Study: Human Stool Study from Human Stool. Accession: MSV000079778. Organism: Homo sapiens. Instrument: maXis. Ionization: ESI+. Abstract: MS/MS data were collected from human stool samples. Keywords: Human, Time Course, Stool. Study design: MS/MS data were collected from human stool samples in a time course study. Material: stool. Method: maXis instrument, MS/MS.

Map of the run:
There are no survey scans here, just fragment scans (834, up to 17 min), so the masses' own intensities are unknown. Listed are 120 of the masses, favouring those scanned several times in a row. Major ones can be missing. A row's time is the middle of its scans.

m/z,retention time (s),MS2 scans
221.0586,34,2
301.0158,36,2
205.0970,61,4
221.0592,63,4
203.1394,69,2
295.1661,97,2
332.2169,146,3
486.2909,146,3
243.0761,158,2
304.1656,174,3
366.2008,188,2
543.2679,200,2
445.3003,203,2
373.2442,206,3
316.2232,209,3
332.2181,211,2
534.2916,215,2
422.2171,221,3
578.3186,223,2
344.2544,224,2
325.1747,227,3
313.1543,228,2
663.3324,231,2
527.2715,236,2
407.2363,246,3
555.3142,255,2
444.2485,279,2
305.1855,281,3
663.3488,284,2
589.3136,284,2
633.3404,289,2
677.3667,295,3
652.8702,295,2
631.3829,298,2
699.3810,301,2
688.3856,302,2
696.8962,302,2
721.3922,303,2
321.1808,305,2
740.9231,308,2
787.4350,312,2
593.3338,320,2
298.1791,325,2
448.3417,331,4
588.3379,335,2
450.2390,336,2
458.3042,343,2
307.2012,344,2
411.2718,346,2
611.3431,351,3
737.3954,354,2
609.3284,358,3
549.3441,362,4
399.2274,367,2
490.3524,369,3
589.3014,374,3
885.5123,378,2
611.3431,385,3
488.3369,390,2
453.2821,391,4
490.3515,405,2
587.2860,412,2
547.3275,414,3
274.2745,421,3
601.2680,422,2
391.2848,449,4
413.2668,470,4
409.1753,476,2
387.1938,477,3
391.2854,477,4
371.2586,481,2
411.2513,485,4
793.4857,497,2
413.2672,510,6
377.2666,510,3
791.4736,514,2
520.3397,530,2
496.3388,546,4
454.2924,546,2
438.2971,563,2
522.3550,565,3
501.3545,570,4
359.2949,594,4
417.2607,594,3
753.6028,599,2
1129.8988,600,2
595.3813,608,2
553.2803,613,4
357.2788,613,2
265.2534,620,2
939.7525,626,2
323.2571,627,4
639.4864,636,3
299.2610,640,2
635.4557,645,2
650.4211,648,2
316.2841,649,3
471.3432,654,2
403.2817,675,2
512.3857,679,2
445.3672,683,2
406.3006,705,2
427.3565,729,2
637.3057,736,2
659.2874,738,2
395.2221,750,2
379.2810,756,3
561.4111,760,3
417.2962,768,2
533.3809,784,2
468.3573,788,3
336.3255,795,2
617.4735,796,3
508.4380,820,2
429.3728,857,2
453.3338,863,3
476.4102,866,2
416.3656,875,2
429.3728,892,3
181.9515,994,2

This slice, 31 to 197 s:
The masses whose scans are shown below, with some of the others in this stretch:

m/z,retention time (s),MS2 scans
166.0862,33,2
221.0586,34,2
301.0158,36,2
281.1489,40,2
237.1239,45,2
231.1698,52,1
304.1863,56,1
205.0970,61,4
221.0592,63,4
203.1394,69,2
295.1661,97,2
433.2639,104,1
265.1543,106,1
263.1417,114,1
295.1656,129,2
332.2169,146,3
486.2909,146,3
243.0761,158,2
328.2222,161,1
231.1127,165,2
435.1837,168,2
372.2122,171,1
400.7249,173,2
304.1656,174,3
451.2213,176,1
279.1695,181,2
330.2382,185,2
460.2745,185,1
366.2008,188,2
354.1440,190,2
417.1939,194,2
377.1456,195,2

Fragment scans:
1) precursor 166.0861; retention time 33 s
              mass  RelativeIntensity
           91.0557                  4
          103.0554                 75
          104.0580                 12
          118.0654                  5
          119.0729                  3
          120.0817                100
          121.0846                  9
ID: The precursor loses CH2O2 (formic acid (or H2O + CO)) to 120.0817. Marker ions: 120.0817 phenylalanine immonium. Phenylalanine, C9H11NO2, [M+H]+, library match (level 2). SMILES c1cccc(CC(N)C(=O)O)c1

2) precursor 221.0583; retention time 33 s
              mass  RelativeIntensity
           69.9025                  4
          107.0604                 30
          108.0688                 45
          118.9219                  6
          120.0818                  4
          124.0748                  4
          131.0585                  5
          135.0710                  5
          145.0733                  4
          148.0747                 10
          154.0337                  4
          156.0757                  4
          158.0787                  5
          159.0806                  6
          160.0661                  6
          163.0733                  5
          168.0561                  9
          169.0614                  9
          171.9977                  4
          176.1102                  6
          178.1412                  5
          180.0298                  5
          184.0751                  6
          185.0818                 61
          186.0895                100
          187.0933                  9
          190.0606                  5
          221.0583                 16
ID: Precursor loses HCl to 185.0818. Fragment formulas: 185.0818 C10H9N4+, 120.0818 C8H10N+, 107.0604 C6H7N2+. C10H10ClN4+; most likely C10H9ClN4 as [M+H]+. No structure assigned.

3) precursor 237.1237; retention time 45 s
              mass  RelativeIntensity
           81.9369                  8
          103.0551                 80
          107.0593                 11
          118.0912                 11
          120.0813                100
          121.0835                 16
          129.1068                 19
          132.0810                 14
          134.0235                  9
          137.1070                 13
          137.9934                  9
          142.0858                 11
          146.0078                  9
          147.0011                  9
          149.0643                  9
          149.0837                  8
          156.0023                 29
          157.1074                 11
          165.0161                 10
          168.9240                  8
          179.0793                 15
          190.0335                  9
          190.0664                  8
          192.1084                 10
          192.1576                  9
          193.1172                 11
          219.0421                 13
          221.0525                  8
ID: Fragment formulas: 132.0810 C9H10N+, 120.0813 C8H10N+, 103.0551 C8H7+. C12H17N2O3+; most likely C12H16N2O3 as [M+H]+. No structure assigned.

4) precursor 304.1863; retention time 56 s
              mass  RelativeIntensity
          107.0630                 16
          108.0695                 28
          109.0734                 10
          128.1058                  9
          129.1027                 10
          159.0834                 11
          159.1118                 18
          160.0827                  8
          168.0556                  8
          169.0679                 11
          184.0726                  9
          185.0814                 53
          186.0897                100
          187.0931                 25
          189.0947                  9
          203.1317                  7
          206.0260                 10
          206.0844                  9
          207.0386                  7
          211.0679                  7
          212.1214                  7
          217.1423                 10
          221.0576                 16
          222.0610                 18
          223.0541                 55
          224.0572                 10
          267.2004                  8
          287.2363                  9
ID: Formula: undetermined. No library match.

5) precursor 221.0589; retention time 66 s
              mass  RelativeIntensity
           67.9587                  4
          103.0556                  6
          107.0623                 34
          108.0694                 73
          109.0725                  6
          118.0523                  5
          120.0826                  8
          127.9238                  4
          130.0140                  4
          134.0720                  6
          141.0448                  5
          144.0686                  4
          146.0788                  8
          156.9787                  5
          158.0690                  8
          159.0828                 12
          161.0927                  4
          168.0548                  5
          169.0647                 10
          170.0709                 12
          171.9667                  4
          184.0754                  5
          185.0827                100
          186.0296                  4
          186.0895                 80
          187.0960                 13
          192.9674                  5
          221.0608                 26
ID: C10H10ClN4+; most likely C10H9ClN4 as [M+H]+. No structure assigned.
Chance of each structure for C10H9ClN4 [M+H]+:
- 4-N-(6-chloropyridazin-3-yl)benzene-1,4-diamine, Nc1ccc(Nc2ccc(Cl)nn2)cc1: 0.28
- 4-N-(5-chloropyrimidin-2-yl)benzene-1,4-diamine, Nc1ccc(Nc2ncc(Cl)cn2)cc1: 0.04
- Nc1ccc(Nc2nccc(Cl)n2)cc1 (in silico): 0.03
- not listed: 0.65

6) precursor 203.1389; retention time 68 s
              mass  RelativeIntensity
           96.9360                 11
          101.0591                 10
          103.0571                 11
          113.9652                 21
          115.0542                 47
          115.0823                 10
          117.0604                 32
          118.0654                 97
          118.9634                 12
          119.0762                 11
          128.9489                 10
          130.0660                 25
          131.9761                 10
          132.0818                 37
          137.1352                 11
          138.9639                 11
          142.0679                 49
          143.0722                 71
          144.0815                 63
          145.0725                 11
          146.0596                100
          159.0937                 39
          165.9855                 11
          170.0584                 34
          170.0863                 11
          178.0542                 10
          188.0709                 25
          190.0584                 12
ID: Assigned product ions: 132.0818 C9H10N+, 118.0654 C8H8N+, 101.0591 C5H9O2+. The ion is C9H19N2O3+. Much of the strong signal is not assigned to this ion.

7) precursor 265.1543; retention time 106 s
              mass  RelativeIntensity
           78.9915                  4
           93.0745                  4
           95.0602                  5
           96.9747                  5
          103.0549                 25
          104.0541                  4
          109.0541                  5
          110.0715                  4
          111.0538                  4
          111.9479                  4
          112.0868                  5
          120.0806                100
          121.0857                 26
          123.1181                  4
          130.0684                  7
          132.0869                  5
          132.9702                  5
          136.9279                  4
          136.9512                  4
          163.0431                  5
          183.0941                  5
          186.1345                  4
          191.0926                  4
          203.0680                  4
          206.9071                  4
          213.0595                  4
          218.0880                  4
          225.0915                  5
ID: Assigned ions: 123.1181 C9H15+, 120.0806 C8H10N+, 103.0549 C8H7+, 95.0602 C5H7N2+. Tentatively Phenylalanylvaline, CC(C)C(NC(=O)C(N)Cc1ccccc1)C(=O)O or a related isomer (C14H20N2O3, [M+H]+).
Chance of each structure for C14H20N2O3 [M+H]+:
- Phenylalanylvaline, CC(C)C(NC(=O)C(N)Cc1ccccc1)C(=O)O: 0.14
- not listed: 0.86

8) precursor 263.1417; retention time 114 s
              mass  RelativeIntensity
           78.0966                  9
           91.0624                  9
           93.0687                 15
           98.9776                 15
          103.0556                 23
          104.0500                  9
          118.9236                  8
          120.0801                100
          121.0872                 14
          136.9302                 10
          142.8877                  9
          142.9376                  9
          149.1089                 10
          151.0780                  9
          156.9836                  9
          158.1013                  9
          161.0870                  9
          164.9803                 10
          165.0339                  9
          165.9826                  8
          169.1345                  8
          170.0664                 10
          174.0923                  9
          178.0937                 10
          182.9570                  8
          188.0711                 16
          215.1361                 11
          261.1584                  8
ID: Small ions: 169.1345 C9H17N2O+, 103.0556 C8H7+. Formula: undetermined. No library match.

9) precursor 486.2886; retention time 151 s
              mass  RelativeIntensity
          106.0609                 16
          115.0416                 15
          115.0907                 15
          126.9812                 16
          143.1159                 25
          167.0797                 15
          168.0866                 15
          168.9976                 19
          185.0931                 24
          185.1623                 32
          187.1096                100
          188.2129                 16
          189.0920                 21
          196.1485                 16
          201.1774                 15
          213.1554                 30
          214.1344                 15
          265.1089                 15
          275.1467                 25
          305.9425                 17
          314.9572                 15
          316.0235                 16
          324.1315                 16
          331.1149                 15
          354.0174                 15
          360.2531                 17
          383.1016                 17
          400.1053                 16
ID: Tentative composition C22H40N5O7+. This scan alone may not settle the call.

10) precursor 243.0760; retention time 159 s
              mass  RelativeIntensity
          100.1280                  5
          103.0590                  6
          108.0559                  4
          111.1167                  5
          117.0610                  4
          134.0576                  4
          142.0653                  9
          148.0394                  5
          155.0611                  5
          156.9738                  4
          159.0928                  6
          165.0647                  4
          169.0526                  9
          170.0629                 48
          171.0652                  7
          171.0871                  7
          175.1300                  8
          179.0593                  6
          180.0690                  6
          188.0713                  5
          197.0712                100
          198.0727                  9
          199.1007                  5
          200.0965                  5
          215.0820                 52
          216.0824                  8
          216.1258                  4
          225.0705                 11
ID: Assigned product ions: 215.0820 C12H11N2O2+, 197.0712 C12H9N2O+, 159.0928 C10H11N2+, 142.0653 C10H8N+. C13H11N2O3+; most likely C13H10N2O3 as [M+H]+. No structure assigned.
Chance of each structure for C13H10N2O3 [M+H]+:
- Cc1nc(C(=O)O)cc2c1[nH]c1ccc(O)cc12 (in silico): 0.08
- 5-(6-hydroxy-1H-indol-3-yl)-1H-pyrrole-2-carboxylic acid, O=C(O)c1ccc(-c2c[nH]c3cc(O)ccc23)[nH]1: 0.04
- Cc1nc(C(=O)O)cc2c1[nH]c1cc(O)ccc12 (in silico): 0.03
- 5-(4-hydroxy-1H-indol-3-yl)-1H-pyrrole-2-carboxylic acid, O=C(O)c1ccc(-c2c[nH]c3cccc(O)c23)[nH]1: 0.03
- not listed: 0.82

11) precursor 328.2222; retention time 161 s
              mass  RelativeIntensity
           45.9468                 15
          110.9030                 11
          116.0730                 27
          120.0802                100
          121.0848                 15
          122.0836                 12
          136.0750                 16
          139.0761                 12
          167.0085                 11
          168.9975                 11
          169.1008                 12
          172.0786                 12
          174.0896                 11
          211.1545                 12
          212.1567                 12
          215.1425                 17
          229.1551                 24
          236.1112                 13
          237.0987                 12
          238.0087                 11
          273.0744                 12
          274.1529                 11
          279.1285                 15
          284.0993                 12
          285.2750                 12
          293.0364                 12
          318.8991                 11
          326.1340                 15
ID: Tentative composition C16H30N3O4+. This spectrum alone may not be enough to confirm it. Much of the strong signal is not assigned to this ion.

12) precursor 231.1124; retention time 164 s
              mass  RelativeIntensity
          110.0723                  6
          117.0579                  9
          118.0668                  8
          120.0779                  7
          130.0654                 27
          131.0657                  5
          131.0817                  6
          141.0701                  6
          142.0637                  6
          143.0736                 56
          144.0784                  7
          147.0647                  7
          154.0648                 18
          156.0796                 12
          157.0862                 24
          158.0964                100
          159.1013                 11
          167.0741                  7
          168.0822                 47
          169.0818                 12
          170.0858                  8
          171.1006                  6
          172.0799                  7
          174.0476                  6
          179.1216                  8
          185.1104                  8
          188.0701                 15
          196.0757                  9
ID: Peaks explained: 168.0822 C12H10N+, 158.0964 C11H12N+. Formula C13H14N2O2, ion [M+H]+. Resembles Tetrahydroharman-3-carboxylic acid (CC1NC(C(=O)O)Cc2c1[nH]c1ccccc21) but not peak for peak; possibly an isomer.

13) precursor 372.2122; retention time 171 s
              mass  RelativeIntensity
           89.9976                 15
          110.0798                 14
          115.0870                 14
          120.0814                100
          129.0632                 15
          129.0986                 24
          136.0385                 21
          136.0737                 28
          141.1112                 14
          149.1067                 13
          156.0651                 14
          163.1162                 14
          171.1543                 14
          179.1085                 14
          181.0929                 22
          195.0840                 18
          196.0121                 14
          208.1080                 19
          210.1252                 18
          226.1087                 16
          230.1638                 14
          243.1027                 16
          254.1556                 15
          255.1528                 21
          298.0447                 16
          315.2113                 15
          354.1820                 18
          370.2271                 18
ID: Small ions: 120.0814 C8H10N+, 115.0870 C5H11N2O+. Possible markers: 120.0814 (phenylalanine immonium). Formula: undetermined. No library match.

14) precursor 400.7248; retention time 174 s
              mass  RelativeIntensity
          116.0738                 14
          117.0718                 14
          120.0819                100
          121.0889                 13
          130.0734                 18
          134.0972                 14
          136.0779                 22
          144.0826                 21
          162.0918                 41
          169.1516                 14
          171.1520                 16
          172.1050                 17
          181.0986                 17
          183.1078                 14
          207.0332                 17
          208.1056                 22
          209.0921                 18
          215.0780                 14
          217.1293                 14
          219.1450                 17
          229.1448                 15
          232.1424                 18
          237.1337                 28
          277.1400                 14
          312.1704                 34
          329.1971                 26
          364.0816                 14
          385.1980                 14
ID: Small ions: 134.0972 C9H12N+, 120.0819 C8H10N+. Possible markers: 120.0819 (phenylalanine immonium). Formula: undetermined. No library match.

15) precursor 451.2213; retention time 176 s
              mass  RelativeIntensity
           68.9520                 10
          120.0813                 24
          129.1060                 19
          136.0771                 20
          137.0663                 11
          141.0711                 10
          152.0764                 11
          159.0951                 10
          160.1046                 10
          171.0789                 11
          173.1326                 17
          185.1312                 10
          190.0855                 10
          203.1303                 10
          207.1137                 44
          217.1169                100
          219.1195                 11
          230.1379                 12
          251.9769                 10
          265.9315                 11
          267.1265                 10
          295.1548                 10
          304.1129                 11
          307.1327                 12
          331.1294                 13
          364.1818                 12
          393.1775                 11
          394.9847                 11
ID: Small ions: 173.1326 C13H17+, 141.0711 C11H9+, 136.0771 C8H10NO+, 120.0813 C8H10N+. Possible markers: 136.0771 (tyrosine immonium), 120.0813 (phenylalanine immonium). Formula: undetermined. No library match.

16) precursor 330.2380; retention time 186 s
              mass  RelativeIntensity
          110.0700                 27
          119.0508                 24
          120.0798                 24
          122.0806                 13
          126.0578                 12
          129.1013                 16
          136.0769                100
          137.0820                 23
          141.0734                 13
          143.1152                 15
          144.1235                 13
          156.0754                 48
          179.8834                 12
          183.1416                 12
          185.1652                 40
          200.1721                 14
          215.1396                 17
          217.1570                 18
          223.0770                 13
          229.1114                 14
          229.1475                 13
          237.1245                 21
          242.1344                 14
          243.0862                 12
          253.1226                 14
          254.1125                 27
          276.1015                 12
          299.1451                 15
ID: Tentative composition C16H32N3O4+. This scan alone may not settle the call.

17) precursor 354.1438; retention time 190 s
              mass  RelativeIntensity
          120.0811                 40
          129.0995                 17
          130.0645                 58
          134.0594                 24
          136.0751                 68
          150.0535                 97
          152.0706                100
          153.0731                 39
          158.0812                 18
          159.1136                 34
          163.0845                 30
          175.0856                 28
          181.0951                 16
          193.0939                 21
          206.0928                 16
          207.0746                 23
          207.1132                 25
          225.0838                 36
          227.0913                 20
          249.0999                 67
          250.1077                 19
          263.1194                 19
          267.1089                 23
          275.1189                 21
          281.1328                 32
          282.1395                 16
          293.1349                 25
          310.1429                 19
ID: C19H20N3O4+; most likely C19H19N3O4 as [M+H]+. No structure assigned. This scan alone may not settle the call.
Chance of each structure for C19H19N3O4 [M+H]+:
- Cc1ncc(CO)c(C2NC(C(=O)O)Cc3c2[nH]c2ccccc32)c1O: 0.37
- Cc1ncc(CO)c(C=NC(Cc2c[nH]c3ccccc23)C(=O)O)c1O: 0.07
- O=C(O)C1=CC(=CC=NC(Cc2c[nH]c3ccccc23)C(=O)O)CCN1: 0.03
- not listed: 0.53

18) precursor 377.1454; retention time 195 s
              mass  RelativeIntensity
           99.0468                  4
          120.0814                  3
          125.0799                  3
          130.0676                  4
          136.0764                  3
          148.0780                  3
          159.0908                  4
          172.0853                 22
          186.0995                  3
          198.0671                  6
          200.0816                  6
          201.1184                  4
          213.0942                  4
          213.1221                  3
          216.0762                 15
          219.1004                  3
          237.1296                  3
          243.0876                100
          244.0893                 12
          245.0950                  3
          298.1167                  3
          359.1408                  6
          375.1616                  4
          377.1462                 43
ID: Assigned product ions: 200.0816 C11H10N3O+, 198.0671 C11H8N3O+. [M+H]+ of C17H20N4O6. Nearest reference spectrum Riboflavin, Cc1cc2nc3c(=O)[nH]c(=O)nc-3n(CC(O)C(O)C(O)CO)c2cc1C; the fit is partial, so an isomer is as likely.

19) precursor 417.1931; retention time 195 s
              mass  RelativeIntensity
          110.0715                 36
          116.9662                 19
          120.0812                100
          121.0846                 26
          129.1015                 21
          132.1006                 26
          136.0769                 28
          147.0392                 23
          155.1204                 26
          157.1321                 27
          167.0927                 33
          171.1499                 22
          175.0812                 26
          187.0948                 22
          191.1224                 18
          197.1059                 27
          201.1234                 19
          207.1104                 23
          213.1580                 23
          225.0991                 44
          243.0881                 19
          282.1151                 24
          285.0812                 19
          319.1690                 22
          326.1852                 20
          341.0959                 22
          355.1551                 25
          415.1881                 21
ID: Small ions: 136.0769 C8H10NO+, 120.0812 C8H10N+. Possible markers: 136.0769 (tyrosine immonium), 120.0812 (phenylalanine immonium). Formula: undetermined. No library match.

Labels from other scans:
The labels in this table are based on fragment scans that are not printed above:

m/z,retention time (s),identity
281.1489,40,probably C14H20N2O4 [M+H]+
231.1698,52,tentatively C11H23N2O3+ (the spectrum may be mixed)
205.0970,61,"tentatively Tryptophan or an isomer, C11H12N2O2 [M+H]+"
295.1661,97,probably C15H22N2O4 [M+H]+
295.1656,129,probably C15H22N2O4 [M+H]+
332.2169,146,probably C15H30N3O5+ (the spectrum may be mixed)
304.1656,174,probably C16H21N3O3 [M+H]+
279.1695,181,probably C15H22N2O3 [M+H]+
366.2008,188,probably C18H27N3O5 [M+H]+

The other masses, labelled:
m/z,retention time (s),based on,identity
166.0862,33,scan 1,"putatively Phenylalanine, C9H11NO2 [M+H]+"
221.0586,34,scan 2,probably C10H9ClN4 [M+H]+
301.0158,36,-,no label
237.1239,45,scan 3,probably C12H16N2O3 [M+H]+
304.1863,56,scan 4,no label
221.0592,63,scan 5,probably C10H9ClN4 [M+H]+
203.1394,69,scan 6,probably C9H19N2O3+ (the spectrum may be mixed)
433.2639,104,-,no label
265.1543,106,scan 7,"tentatively Phenylalanylvaline or an isomer, C14H20N2O3 [M+H]+"
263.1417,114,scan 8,no label
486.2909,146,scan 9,tentatively C22H40N5O7+
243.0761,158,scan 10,probably C13H10N2O3 [M+H]+
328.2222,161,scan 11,tentatively C16H30N3O4+ (the spectrum may be mixed)
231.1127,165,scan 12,"tentatively Tetrahydroharman-3-carboxylic acid or an isomer, C13H14N2O2 [M+H]+"
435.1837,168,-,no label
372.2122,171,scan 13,no label
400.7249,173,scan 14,no label
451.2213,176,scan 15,no label
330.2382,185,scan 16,tentatively C16H32N3O4+
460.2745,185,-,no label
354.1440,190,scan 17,probably C19H19N3O4 [M+H]+
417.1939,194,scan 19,no label
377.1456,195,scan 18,"tentatively Riboflavin or an isomer, C17H20N4O6 [M+H]+"